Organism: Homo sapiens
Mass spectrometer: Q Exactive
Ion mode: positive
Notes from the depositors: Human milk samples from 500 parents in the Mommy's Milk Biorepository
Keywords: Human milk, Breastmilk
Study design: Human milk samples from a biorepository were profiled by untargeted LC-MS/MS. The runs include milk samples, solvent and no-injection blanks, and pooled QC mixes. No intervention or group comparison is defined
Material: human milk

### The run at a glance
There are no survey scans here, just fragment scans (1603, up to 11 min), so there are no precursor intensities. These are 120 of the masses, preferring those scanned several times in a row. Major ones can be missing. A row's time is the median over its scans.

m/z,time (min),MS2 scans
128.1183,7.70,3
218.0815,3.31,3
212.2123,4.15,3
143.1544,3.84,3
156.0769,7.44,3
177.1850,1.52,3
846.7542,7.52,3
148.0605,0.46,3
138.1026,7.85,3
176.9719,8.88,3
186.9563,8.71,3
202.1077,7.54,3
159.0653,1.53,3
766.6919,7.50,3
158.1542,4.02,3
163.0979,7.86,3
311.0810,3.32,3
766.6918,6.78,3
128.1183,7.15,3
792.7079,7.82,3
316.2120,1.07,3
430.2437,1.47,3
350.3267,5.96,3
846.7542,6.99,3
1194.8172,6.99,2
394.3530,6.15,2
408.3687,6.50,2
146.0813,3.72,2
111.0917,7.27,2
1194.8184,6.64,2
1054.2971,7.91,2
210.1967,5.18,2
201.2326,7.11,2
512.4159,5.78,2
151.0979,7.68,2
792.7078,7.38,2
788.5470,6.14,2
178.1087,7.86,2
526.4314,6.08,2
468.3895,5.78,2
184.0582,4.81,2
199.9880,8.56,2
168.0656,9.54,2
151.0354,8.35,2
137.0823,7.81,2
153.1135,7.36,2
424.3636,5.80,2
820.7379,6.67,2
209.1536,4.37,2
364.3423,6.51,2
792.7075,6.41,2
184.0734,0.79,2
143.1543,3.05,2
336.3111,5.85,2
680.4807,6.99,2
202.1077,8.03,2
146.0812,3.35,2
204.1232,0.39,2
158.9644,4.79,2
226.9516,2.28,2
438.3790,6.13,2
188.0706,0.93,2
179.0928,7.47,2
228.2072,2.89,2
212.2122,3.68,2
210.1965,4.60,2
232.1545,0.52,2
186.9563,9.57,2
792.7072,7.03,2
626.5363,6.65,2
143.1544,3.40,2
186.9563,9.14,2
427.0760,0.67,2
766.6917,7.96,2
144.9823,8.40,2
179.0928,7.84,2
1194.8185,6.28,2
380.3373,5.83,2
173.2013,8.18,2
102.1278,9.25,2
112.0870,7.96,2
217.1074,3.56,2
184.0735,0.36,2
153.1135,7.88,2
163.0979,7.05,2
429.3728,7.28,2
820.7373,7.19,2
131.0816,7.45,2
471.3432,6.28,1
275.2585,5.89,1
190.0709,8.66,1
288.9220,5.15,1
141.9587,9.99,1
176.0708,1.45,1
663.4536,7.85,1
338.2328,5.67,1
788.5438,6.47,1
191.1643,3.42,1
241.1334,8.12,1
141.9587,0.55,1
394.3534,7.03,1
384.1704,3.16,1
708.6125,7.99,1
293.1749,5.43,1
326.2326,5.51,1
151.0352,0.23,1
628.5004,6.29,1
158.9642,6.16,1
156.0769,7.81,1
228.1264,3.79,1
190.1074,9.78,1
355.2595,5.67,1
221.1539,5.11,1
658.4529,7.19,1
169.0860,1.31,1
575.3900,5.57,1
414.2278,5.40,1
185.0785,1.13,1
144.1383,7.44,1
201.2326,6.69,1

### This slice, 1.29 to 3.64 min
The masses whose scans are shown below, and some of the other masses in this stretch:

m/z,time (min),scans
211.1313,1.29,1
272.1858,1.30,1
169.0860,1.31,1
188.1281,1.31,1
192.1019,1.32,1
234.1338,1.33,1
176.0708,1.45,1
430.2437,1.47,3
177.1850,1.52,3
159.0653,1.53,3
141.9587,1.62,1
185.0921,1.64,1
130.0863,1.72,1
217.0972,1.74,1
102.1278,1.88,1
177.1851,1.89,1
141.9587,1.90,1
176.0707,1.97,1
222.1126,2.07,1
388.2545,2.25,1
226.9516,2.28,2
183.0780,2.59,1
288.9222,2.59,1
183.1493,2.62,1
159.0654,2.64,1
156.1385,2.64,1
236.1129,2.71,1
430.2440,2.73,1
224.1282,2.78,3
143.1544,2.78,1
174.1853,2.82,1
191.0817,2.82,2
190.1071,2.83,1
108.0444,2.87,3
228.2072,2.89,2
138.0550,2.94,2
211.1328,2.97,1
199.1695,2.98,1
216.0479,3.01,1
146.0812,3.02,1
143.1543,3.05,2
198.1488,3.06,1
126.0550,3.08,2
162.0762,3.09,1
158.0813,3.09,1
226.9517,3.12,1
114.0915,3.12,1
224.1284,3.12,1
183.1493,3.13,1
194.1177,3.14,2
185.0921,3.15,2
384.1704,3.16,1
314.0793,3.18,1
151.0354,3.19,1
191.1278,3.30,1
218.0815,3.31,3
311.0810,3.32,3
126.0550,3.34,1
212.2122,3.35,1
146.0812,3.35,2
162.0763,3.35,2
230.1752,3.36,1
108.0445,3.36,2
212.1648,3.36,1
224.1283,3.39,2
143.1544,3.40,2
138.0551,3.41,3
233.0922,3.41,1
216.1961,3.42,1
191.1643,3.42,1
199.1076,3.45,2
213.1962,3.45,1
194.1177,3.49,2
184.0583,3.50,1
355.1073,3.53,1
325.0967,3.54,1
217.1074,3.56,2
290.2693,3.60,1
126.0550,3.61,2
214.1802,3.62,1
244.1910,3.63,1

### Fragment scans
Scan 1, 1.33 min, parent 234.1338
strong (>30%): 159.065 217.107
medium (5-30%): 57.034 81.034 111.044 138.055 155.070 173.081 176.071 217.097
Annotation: C10H20NO5+; most likely C10H16O5 as [M+NH4]+. No structure assigned.
Annotated peaks: 57.034 C3H5O+; 81.034 C5H5O+; 111.044 C6H7O2+; 155.070 C8H11O3+; 159.065 C7H11O4+ (C3H9NO lost); 173.081 C8H13O4+ (C2H7NO lost); 217.107 C10H17O5+ (NH3 lost)
Ranked candidates for C10H16O5 [M+NH4]+: CC(=O)OCC1OCC2OC(C)(C)OC12, p=0.05; CC1OCC2OC3OC(C)(C)OC3C2O1, p=0.04; Lactone G (AA-DEG), O=C1CCCCC(=O)OCCOCCO1, p=0.04; other, p=0.87

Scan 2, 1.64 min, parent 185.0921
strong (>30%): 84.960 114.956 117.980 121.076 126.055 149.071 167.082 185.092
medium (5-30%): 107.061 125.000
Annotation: Composition C8H13N2O3+; not identified further.
Annotated peaks: 107.061 C6H7N2+ (C2H6O3 lost); 121.076 C7H9N2+ (CH2O2 + H2O lost); 126.055 C6H8NO2+ (C2H5NO lost); 149.071 C8H9N2O+ (2 H2O lost); 167.082 C8H11N2O2+ (H2O lost); 185.092 C8H13N2O3+ (precursor)
Ranked candidates for C8H12N2O3 [M+H]+: 4-pyrazin-2-ylbutane-1,2,3-triol, OCC(O)C(O)Cc1cnccn1, p=0.22; 3-[3-(hydroxymethyl)pyrazin-2-yl]propane-1,2-diol, OCc1nccnc1CC(O)CO, p=0.06; other, p=0.72

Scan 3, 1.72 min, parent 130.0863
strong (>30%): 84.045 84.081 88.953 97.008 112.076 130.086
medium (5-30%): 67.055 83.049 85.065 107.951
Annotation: Composition C6H12NO2+; not identified further.
Annotated peaks: 67.055 C5H7+ (CH5NO2 lost); 83.049 C5H7O+ (CH5NO lost); 84.045 C4H6NO+ (C2H6O lost); 84.081 C5H10N+ (CH2O2 lost); 85.065 C5H9O+ (CH3NO lost); 112.076 C6H10NO+ (H2O lost); 130.086 C6H12NO2+ (precursor)
Ranked candidates: Nipecotic acid, O=C(O)C1CCCNC1 as [M+H]+, p=0.12; Afegostat, OCC1CNCC(O)C1O as [M+H-H2O]+, p=0.10; Isonipecotic acid, O=C(O)C1CCNCC1 as [M+H]+, p=0.04; other, p=0.74

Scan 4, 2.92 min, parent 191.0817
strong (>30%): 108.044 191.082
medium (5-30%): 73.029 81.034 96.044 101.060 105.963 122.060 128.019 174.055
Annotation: Composition C10H11N2O2+; not identified further.
Annotated peaks: 73.029 C3H5O2+; 81.034 C5H5O+; 96.044 C5H6NO+ (C5H5NO lost); 108.044 C6H6NO+ (C4H5NO lost); 122.060 C7H8NO+ (C3H3NO lost); 174.055 C10H8NO2+ (NH3 lost); 191.082 C10H11N2O2+ (precursor)

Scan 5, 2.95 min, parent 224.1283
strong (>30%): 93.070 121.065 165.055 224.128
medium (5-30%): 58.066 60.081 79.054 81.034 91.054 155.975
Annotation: Composition C12H18NO3+; not identified further.
Annotated peaks: 58.066 C3H8N+; 60.081 C3H10N+; 79.054 C6H7+; 81.034 C5H5O+; 91.054 C7H7+; 93.070 C7H9+; 121.065 C8H9O+; 165.055 C9H9O3+ (C3H9N lost); 224.128 C12H18NO3+ (precursor)

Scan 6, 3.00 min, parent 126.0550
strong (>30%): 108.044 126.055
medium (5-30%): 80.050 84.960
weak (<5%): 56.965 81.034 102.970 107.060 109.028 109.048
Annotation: C6H8NO2+; most likely C6H7NO2 as [M+H]+. No structure assigned.
Annotated peaks: 80.050 C5H6N+ (CH2O2 lost); 81.034 C5H5O+ (CH3NO lost); 108.044 C6H6NO+ (H2O lost); 109.028 C6H5O2+ (NH3 lost); 126.055 C6H8NO2+ (precursor)
Ranked candidates for C6H7NO2 [M+H]+: 4-aminobenzene-1,3-diol, Nc1ccc(O)cc1O, p=0.11; 4-Aminocatechol, Nc1ccc(O)c(O)c1, p=0.11; 3-aminobenzene-1,2-diol, Nc1cccc(O)c1O, p=0.07; 2-aminobenzene-1,3-diol, Nc1c(O)cccc1O, p=0.05; aminohydroquinone, Nc1cc(O)ccc1O, p=0.04; other, p=0.62

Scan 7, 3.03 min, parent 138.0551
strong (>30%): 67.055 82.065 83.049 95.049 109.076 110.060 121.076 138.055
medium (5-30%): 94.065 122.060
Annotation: Composition C7H8NO2+; not identified further.
Annotated peaks: 67.055 C5H7+ (C2HNO2 lost); 82.065 C5H8N+ (C2O2 lost); 83.049 C5H7O+ (C2HNO lost); 94.065 C6H8N+ (CO2 lost); 95.049 C6H7O+ (HNCO lost); 110.060 C6H8NO+ (CO lost); 138.055 C7H8NO2+ (precursor)

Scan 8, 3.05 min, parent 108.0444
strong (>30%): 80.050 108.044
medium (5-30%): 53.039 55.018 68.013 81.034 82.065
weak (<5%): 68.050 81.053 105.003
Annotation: Composition C6H6NO+; not identified further.
Annotated peaks: 53.039 C4H5+ (C2HNO lost); 55.018 C3H3O+ (C3H3N lost); 68.013 C3H2NO+ (C3H4 lost); 80.050 C5H6N+ (CO lost); 81.034 C5H5O+ (HCN lost); 108.044 C6H6NO+ (precursor)
Ranked candidates: 3-amino-4-hydroxycyclohexa-2,5-dien-1-one, NC1=CC(=O)C=CC1O as [M+H-H2O]+, p=0.18; Pyridine-3-carbaldehyde, O=Cc1cccnc1 as [M+H]+, p=0.05; other, p=0.77

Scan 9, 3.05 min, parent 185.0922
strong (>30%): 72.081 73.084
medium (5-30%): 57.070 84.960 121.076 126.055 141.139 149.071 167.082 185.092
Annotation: Composition C8H13N2O3+; not identified further.
Annotated peaks: 57.070 C4H9+; 72.081 C4H10N+; 121.076 C7H9N2+ (CH2O2 + H2O lost); 126.055 C6H8NO2+ (C2H5NO lost); 149.071 C8H9N2O+ (2 H2O lost); 167.082 C8H11N2O2+ (H2O lost); 185.092 C8H13N2O3+ (precursor)
Ranked candidates for C8H12N2O3 [M+H]+: 4-pyrazin-2-ylbutane-1,2,3-triol, OCC(O)C(O)Cc1cnccn1, p=0.14; other, p=0.86

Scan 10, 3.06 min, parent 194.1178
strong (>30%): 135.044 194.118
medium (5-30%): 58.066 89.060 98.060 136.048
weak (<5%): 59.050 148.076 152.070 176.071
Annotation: Composition C11H16NO2+; not identified further.
Annotated peaks: 58.066 C3H8N+; 59.050 C3H7O+; 98.060 C5H8NO+ (C6H8O lost); 135.044 C8H7O2+ (C3H9N lost); 148.076 C9H10NO+ (C2H6O lost); 152.070 C8H10NO2+ (C3H6 lost); 194.118 C11H16NO2+ (precursor)
Ranked candidates: (3-carboxyphenyl)methyl-trimethylazanium, C[N+](C)(C)Cc1cccc(C(=O)O)c1 as [M]+, p=0.21; (4-carboxyphenyl)methyl-trimethylazanium, C[N+](C)(C)Cc1ccc(C(=O)O)cc1 as [M]+, p=0.15; 1,3-Benzodioxolylbutanamine, CCC(N)Cc1ccc2c(c1)OCO2 as [M+H]+, p=0.08; C[N+](C)(C)Cc1ccc2c(c1)OCO2 as [M]+ (in silico), p=0.03; other, p=0.53

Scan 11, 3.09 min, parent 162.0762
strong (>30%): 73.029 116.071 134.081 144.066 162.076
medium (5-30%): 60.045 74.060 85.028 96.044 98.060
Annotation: Composition C6H12NO4+; not identified further.
Annotated peaks: 60.045 C2H6NO+; 73.029 C3H5O2+ (C3H7NO2 lost); 74.060 C3H8NO+ (C3H4O3 lost); 85.028 C4H5O2+ (C2H7NO2 lost); 96.044 C5H6NO+; 98.060 C5H8NO+ (CH2O2 + H2O lost); 116.071 C5H10NO2+ (CH2O2 lost); 134.081 C5H12NO3+ (CO lost); 144.066 C6H10NO3+ (H2O lost); 162.076 C6H12NO4+ (precursor)

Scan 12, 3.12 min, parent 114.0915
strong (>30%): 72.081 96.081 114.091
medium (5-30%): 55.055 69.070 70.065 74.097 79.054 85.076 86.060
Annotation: Composition C6H12NO+; not identified further.
Annotated peaks: 55.055 C4H7+ (C2H5NO lost); 69.070 C5H9+ (CH3NO lost); 70.065 C4H8N+ (C2H4O lost); 72.081 C4H10N+ (C2H2O lost); 79.054 C6H7+ (H2O + NH3 lost); 86.060 C4H8NO+ (C2H4 lost); 96.081 C6H10N+ (H2O lost); 114.091 C6H12NO+ (precursor)

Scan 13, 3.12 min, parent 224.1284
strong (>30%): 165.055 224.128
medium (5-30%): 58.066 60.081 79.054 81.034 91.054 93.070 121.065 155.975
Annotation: Composition C12H18NO3+; not identified further.
Annotated peaks: 58.066 C3H8N+; 60.081 C3H10N+; 79.054 C6H7+; 81.034 C5H5O+; 91.054 C7H7+; 93.070 C7H9+; 121.065 C8H9O+; 165.055 C9H9O3+ (C3H9N lost); 224.128 C12H18NO3+ (precursor)

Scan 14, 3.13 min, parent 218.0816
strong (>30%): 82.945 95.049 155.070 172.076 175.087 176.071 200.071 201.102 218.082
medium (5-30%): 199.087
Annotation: Composition C12H12NO3+; not identified further.
Annotated peaks: 95.049 C6H7O+; 172.076 C11H10NO+ (CH2O2 lost); 176.071 C10H10NO2+ (C2H2O lost); 200.071 C12H10NO2+ (H2O lost); 218.082 C12H12NO3+ (precursor)

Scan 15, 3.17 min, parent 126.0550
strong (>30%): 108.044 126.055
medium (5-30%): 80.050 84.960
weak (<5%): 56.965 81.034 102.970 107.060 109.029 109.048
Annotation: C6H8NO2+; most likely C6H7NO2 as [M+H]+. No structure assigned.
Annotated peaks: 80.050 C5H6N+ (CH2O2 lost); 81.034 C5H5O+ (CH3NO lost); 108.044 C6H6NO+ (H2O lost); 109.029 C6H5O2+ (NH3 lost); 126.055 C6H8NO2+ (precursor)
Ranked candidates for C6H7NO2 [M+H]+: 4-aminobenzene-1,3-diol, Nc1ccc(O)cc1O, p=0.11; 4-Aminocatechol, Nc1ccc(O)c(O)c1, p=0.11; 3-aminobenzene-1,2-diol, Nc1cccc(O)c1O, p=0.07; 2-aminobenzene-1,3-diol, Nc1c(O)cccc1O, p=0.05; aminohydroquinone, Nc1cc(O)ccc1O, p=0.04; other, p=0.62

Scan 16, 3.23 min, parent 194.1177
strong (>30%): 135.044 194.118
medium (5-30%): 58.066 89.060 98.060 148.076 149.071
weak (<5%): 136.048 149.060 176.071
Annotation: Composition C11H16NO2+; not identified further.
Annotated peaks: 58.066 C3H8N+; 98.060 C5H8NO+ (C6H8O lost); 135.044 C8H7O2+ (C3H9N lost); 148.076 C9H10NO+ (C2H6O lost); 149.060 C9H9O2+ (C2H7N lost); 194.118 C11H16NO2+ (precursor)
Ranked candidates: (3-carboxyphenyl)methyl-trimethylazanium, C[N+](C)(C)Cc1cccc(C(=O)O)c1 as [M]+, p=0.21; (4-carboxyphenyl)methyl-trimethylazanium, C[N+](C)(C)Cc1ccc(C(=O)O)cc1 as [M]+, p=0.15; 1,3-Benzodioxolylbutanamine, CCC(N)Cc1ccc2c(c1)OCO2 as [M+H]+, p=0.08; C[N+](C)(C)Cc1ccc2c(c1)OCO2 as [M]+ (in silico), p=0.03; other, p=0.53

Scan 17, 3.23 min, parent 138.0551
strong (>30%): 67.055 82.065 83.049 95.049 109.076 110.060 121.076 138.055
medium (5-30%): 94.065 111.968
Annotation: Composition C7H8NO2+; not identified further.
Annotated peaks: 67.055 C5H7+ (C2HNO2 lost); 82.065 C5H8N+ (C2O2 lost); 83.049 C5H7O+ (C2HNO lost); 94.065 C6H8N+ (CO2 lost); 95.049 C6H7O+ (HNCO lost); 110.060 C6H8NO+ (CO lost); 138.055 C7H8NO2+ (precursor)

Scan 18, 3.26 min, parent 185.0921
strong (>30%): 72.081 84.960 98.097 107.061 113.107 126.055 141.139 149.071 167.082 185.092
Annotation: Composition C8H13N2O3+; not identified further.
Annotated peaks: 72.081 C4H10N+; 98.097 C6H12N+ (C2HNO3 lost); 107.061 C6H7N2+ (C2H6O3 lost); 113.107 C6H13N2+ (C2O3 lost); 126.055 C6H8NO2+ (C2H5NO lost); 149.071 C8H9N2O+ (2 H2O lost); 167.082 C8H11N2O2+ (H2O lost); 185.092 C8H13N2O3+ (precursor)

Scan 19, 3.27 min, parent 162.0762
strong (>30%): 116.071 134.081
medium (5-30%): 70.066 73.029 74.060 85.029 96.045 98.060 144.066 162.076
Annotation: Composition C6H12NO4+; not identified further.
Annotated peaks: 70.066 C4H8N+ (C2H4O4 lost); 73.029 C3H5O2+ (C3H7NO2 lost); 74.060 C3H8NO+ (C3H4O3 lost); 85.029 C4H5O2+ (C2H7NO2 lost); 96.045 C5H6NO+; 98.060 C5H8NO+ (CH2O2 + H2O lost); 116.071 C5H10NO2+ (CH2O2 lost); 134.081 C5H12NO3+ (CO lost); 144.066 C6H10NO3+ (H2O lost); 162.076 C6H12NO4+ (precursor)

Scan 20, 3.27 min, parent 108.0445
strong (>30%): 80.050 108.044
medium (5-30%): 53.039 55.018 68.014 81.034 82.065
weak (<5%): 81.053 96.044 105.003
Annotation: Composition C6H6NO+; not identified further.
Annotated peaks: 53.039 C4H5+ (C2HNO lost); 55.018 C3H3O+ (C3H3N lost); 68.014 C3H2NO+ (C3H4 lost); 80.050 C5H6N+ (CO lost); 81.034 C5H5O+ (HCN lost); 108.044 C6H6NO+ (precursor)
Ranked candidates: 3-amino-4-hydroxycyclohexa-2,5-dien-1-one, NC1=CC(=O)C=CC1O as [M+H-H2O]+, p=0.18; Pyridine-3-carbaldehyde, O=Cc1cccnc1 as [M+H]+, p=0.05; other, p=0.77

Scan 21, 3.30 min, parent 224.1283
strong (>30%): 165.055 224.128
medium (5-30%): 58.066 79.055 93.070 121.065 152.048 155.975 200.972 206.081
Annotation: Composition C12H18NO3+; not identified further.
Annotated peaks: 58.066 C3H8N+; 79.055 C6H7+; 93.070 C7H9+; 121.065 C8H9O+; 152.048 C8H8O3+•; 165.055 C9H9O3+ (C3H9N lost); 224.128 C12H18NO3+ (precursor)

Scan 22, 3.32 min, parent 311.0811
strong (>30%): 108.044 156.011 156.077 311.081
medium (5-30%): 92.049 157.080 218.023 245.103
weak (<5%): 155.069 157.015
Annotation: C12H14N4O4S, seen as [M+H]+. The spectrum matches Sulfadimethoxine, COc1cc(NS(=O)(=O)c2ccc(N)cc2)nc(OC)n1 (MSI level 2). Alternative with the same formula: Sulfadoxine (COc1ncnc(NS(=O)(=O)c2ccc(N)cc2)c1OC).
Annotated peaks: 92.049 C6H6N+; 108.044 C6H6NO+; 156.011 C6H6NO2S+; 156.077 C6H10N3O2+; 218.023 C6H8N3O4S+ (C6H7N lost); 245.103 C12H13N4O2+ (H2O2S lost); 311.081 C12H15N4O4S+ (precursor)

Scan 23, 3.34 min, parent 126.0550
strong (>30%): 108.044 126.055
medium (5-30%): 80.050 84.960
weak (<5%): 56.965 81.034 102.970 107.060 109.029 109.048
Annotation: C6H8NO2+; most likely C6H7NO2 as [M+H]+. No structure assigned.
Annotated peaks: 80.050 C5H6N+ (CH2O2 lost); 81.034 C5H5O+ (CH3NO lost); 108.044 C6H6NO+ (H2O lost); 109.029 C6H5O2+ (NH3 lost); 126.055 C6H8NO2+ (precursor)
Ranked candidates for C6H7NO2 [M+H]+: 4-aminobenzene-1,3-diol, Nc1ccc(O)cc1O, p=0.11; 4-Aminocatechol, Nc1ccc(O)c(O)c1, p=0.11; 3-aminobenzene-1,2-diol, Nc1cccc(O)c1O, p=0.07; 2-aminobenzene-1,3-diol, Nc1c(O)cccc1O, p=0.05; aminohydroquinone, Nc1cc(O)ccc1O, p=0.04; other, p=0.62

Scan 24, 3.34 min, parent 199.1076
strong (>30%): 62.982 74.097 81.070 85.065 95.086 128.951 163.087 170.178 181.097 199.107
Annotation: Best ion formula, uncertain: C9H15N2O3+.
Annotated peaks: 74.097 C4H12N+; 81.070 C6H9+; 85.065 C5H9O+; 95.086 C7H11+; 163.087 C9H11N2O+ (2 H2O lost); 181.097 C9H13N2O2+ (H2O lost); 199.107 C9H15N2O3+ (precursor)

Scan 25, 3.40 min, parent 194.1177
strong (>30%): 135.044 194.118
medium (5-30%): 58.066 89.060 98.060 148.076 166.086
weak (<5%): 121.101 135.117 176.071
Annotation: Composition C11H16NO2+; not identified further.
Annotated peaks: 58.066 C3H8N+; 98.060 C5H8NO+ (C6H8O lost); 121.101 C9H13+ (C2H3NO2 lost); 135.044 C8H7O2+ (C3H9N lost); 135.117 C10H15+ (CHNO2 lost); 148.076 C9H10NO+ (C2H6O lost); 166.086 C9H12NO2+ (C2H4 lost); 194.118 C11H16NO2+ (precursor)
Ranked candidates: (3-carboxyphenyl)methyl-trimethylazanium, C[N+](C)(C)Cc1cccc(C(=O)O)c1 as [M]+, p=0.22; (4-carboxyphenyl)methyl-trimethylazanium, C[N+](C)(C)Cc1ccc(C(=O)O)cc1 as [M]+, p=0.17; 1,3-Benzodioxolylbutanamine, CCC(N)Cc1ccc2c(c1)OCO2 as [M+H]+, p=0.11; C[N+](C)(C)CC(=O)c1ccc(O)cc1 as [M]+ (in silico), p=0.03; other, p=0.47

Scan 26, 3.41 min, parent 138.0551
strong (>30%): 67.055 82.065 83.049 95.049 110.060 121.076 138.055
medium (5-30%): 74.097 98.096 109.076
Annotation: Composition C7H8NO2+; not identified further.
Annotated peaks: 67.055 C5H7+ (C2HNO2 lost); 82.065 C5H8N+ (C2O2 lost); 83.049 C5H7O+ (C2HNO lost); 95.049 C6H7O+ (HNCO lost); 110.060 C6H8NO+ (CO lost); 138.055 C7H8NO2+ (precursor)

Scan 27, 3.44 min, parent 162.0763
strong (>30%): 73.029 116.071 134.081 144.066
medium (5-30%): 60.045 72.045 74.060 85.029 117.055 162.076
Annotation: Composition C6H12NO4+; not identified further.
Annotated peaks: 60.045 C2H6NO+; 72.045 C3H6NO+ (C3H6O3 lost); 73.029 C3H5O2+ (C3H7NO2 lost); 74.060 C3H8NO+ (C3H4O3 lost); 85.029 C4H5O2+ (C2H7NO2 lost); 116.071 C5H10NO2+ (CH2O2 lost); 117.055 C5H9O3+ (CH3NO lost); 134.081 C5H12NO3+ (CO lost); 144.066 C6H10NO3+ (H2O lost); 162.076 C6H12NO4+ (precursor)

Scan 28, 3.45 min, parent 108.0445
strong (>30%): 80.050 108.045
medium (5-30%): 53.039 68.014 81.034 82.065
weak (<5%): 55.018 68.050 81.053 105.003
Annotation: Composition C6H6NO+; not identified further.
Annotated peaks: 53.039 C4H5+ (C2HNO lost); 55.018 C3H3O+ (C3H3N lost); 68.014 C3H2NO+ (C3H4 lost); 80.050 C5H6N+ (CO lost); 81.034 C5H5O+ (HCN lost); 108.045 C6H6NO+ (precursor)
Ranked candidates: 3-amino-4-hydroxycyclohexa-2,5-dien-1-one, NC1=CC(=O)C=CC1O as [M+H-H2O]+, p=0.18; Pyridine-3-carbaldehyde, O=Cc1cccnc1 as [M+H]+, p=0.05; other, p=0.77

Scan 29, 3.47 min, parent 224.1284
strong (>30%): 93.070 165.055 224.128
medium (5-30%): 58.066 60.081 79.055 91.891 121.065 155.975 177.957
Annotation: Composition C12H18NO3+; not identified further.
Annotated peaks: 58.066 C3H8N+; 60.081 C3H10N+; 79.055 C6H7+; 93.070 C7H9+; 121.065 C8H9O+; 165.055 C9H9O3+ (C3H9N lost); 224.128 C12H18NO3+ (precursor)

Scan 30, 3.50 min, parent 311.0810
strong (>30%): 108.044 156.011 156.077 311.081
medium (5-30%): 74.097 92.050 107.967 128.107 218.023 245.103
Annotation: Formula C12H14N4O4S, ion [M+H]+. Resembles Sulfadimethoxine (COc1cc(NS(=O)(=O)c2ccc(N)cc2)nc(OC)n1) but not peak for peak; possibly an isomer. The spectrum does not separate it from Sulfadoxine (COc1ncnc(NS(=O)(=O)c2ccc(N)cc2)c1OC).
Annotated peaks: 92.050 C6H6N+; 108.044 C6H6NO+; 156.011 C6H6NO2S+; 156.077 C6H10N3O2+; 218.023 C6H8N3O4S+ (C6H7N lost); 245.103 C12H13N4O2+ (H2O2S lost); 311.081 C12H15N4O4S+ (precursor)

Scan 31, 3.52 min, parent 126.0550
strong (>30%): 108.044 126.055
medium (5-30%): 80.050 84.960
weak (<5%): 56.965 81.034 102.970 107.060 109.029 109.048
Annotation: C6H8NO2+; most likely C6H7NO2 as [M+H]+. No structure assigned. Likely class: Phenols.
Annotated peaks: 80.050 C5H6N+ (CH2O2 lost); 81.034 C5H5O+ (CH3NO lost); 108.044 C6H6NO+ (H2O lost); 109.029 C6H5O2+ (NH3 lost); 126.055 C6H8NO2+ (precursor)
Ranked candidates for C6H7NO2 [M+H]+: 4-aminobenzene-1,3-diol, Nc1ccc(O)cc1O, p=0.11; 4-Aminocatechol, Nc1ccc(O)c(O)c1, p=0.11; 3-aminobenzene-1,2-diol, Nc1cccc(O)c1O, p=0.07; 2-aminobenzene-1,3-diol, Nc1c(O)cccc1O, p=0.05; aminohydroquinone, Nc1cc(O)ccc1O, p=0.04; other, p=0.62

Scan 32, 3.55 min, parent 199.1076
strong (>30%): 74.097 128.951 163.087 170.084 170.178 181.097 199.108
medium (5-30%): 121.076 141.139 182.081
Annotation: C9H15N2O3+; most likely C9H14N2O3 as [M+H]+. No structure assigned.
Annotated peaks: 74.097 C4H12N+; 121.076 C7H9N2+ (C2H6O3 lost); 163.087 C9H11N2O+ (2 H2O lost); 181.097 C9H13N2O2+ (H2O lost); 182.081 C9H12NO3+ (NH3 lost); 199.108 C9H15N2O3+ (precursor)
Ranked candidates for C9H14N2O3 [M+H]+: 2-Methyl-3-(2',3',4'-trihydroxybutyl)pyrazine, Cc1nccnc1CC(O)C(O)CO, p=0.44; other, p=0.56

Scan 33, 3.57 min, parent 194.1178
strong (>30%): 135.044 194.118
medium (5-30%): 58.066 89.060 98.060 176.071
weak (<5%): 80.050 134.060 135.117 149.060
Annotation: Composition C11H16NO2+; not identified further.
Annotated peaks: 58.066 C3H8N+; 80.050 C5H6N+; 98.060 C5H8NO+ (C6H8O lost); 134.060 C8H8NO+ (C3H8O lost); 135.044 C8H7O2+ (C3H9N lost); 135.117 C10H15+ (CHNO2 lost); 149.060 C9H9O2+ (C2H7N lost); 194.118 C11H16NO2+ (precursor)
Ranked candidates: (3-carboxyphenyl)methyl-trimethylazanium, C[N+](C)(C)Cc1cccc(C(=O)O)c1 as [M]+, p=0.22; (4-carboxyphenyl)methyl-trimethylazanium, C[N+](C)(C)Cc1ccc(C(=O)O)cc1 as [M]+, p=0.15; 1,3-Benzodioxolylbutanamine, CCC(N)Cc1ccc2c(c1)OCO2 as [M+H]+, p=0.08; C[N+](C)(C)Cc1ccc2c(c1)OCO2 as [M]+ (in silico), p=0.03; other, p=0.52

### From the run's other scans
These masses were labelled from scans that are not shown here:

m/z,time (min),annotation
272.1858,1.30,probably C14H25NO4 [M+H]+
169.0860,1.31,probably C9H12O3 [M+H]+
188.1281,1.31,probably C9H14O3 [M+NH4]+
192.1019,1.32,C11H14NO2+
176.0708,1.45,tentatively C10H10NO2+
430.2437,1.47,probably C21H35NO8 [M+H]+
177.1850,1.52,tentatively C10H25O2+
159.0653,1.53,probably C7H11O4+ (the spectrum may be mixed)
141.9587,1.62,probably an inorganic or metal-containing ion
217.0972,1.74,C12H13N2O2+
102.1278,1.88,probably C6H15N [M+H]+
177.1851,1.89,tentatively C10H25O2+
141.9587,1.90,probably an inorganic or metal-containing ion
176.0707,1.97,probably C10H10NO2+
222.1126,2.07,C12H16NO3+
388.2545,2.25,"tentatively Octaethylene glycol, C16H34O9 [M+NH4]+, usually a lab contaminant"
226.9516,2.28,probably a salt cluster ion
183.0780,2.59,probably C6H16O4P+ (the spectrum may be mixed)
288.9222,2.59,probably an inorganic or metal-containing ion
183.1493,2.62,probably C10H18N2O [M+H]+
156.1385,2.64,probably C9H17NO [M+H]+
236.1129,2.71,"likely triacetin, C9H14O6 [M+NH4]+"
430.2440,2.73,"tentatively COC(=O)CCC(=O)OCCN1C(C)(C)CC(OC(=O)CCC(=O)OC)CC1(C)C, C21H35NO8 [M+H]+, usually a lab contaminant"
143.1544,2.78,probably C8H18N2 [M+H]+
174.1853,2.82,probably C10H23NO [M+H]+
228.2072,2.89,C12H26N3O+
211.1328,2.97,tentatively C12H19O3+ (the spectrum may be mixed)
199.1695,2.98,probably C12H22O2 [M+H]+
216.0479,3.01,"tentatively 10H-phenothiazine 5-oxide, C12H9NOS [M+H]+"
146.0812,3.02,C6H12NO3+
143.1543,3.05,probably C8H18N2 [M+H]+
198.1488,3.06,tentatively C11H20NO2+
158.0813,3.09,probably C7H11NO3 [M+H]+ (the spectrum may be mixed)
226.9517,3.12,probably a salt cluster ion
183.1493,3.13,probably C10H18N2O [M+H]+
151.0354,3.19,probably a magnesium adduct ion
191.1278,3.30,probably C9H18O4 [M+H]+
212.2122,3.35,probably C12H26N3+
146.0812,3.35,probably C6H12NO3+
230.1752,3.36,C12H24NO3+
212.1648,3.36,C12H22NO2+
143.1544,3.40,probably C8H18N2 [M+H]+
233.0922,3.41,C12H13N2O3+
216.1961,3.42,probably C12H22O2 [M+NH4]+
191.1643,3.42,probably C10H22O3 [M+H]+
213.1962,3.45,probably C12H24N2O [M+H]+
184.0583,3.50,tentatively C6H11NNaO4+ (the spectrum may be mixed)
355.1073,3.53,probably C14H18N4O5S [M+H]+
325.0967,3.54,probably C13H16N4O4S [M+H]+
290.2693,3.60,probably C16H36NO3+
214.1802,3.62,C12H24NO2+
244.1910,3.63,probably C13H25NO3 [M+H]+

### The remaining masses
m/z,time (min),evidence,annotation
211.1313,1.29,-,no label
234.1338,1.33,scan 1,probably C10H16O5 [M+NH4]+
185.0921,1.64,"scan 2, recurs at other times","C8H13N2O3+ (perhaps background, or a peak's tail)"
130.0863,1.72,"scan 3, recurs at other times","C6H12NO2+ (perhaps background, or a peak's tail)"
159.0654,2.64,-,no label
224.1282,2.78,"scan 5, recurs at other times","C12H18NO3+ (perhaps background, or a peak's tail)"
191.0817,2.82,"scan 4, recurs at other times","C10H11N2O2+ (perhaps background, or a peak's tail)"
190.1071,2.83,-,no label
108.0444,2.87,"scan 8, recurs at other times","C6H6NO+ (perhaps background, or a peak's tail)"
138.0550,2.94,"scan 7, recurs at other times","C7H8NO2+ (perhaps background, or a peak's tail)"
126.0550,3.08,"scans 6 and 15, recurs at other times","probably C6H7NO2 [M+H]+ (perhaps background, or a peak's tail)"
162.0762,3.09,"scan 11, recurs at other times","C6H12NO4+ (perhaps background, or a peak's tail)"
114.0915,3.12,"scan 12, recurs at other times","C6H12NO+ (perhaps background, or a peak's tail)"
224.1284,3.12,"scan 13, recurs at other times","C12H18NO3+ (perhaps background, or a peak's tail)"
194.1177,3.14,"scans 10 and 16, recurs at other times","C11H16NO2+ (perhaps background, or a peak's tail)"
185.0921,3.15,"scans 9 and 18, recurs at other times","C8H13N2O3+ (perhaps background, or a peak's tail)"
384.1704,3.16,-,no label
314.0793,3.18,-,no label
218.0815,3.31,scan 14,C12H12NO3+
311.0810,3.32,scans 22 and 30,"putatively Sulfadimethoxine or an isomer, C12H14N4O4S [M+H]+, often an added standard"
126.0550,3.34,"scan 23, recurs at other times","probably C6H7NO2 [M+H]+ (perhaps background, or a peak's tail)"
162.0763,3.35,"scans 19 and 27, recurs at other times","C6H12NO4+ (perhaps background, or a peak's tail)"
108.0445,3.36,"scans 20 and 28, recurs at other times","C6H6NO+ (perhaps background, or a peak's tail)"
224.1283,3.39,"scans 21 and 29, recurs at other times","C12H18NO3+ (perhaps background, or a peak's tail)"
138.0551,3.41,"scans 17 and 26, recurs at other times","C7H8NO2+ (perhaps background, or a peak's tail)"
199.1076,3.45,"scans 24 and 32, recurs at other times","probably C9H14N2O3 [M+H]+ (perhaps background, or a peak's tail)"
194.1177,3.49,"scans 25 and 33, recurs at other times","C11H16NO2+ (perhaps background, or a peak's tail)"
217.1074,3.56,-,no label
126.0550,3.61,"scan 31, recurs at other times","probably C6H7NO2 [M+H]+ (perhaps background, or a peak's tail)"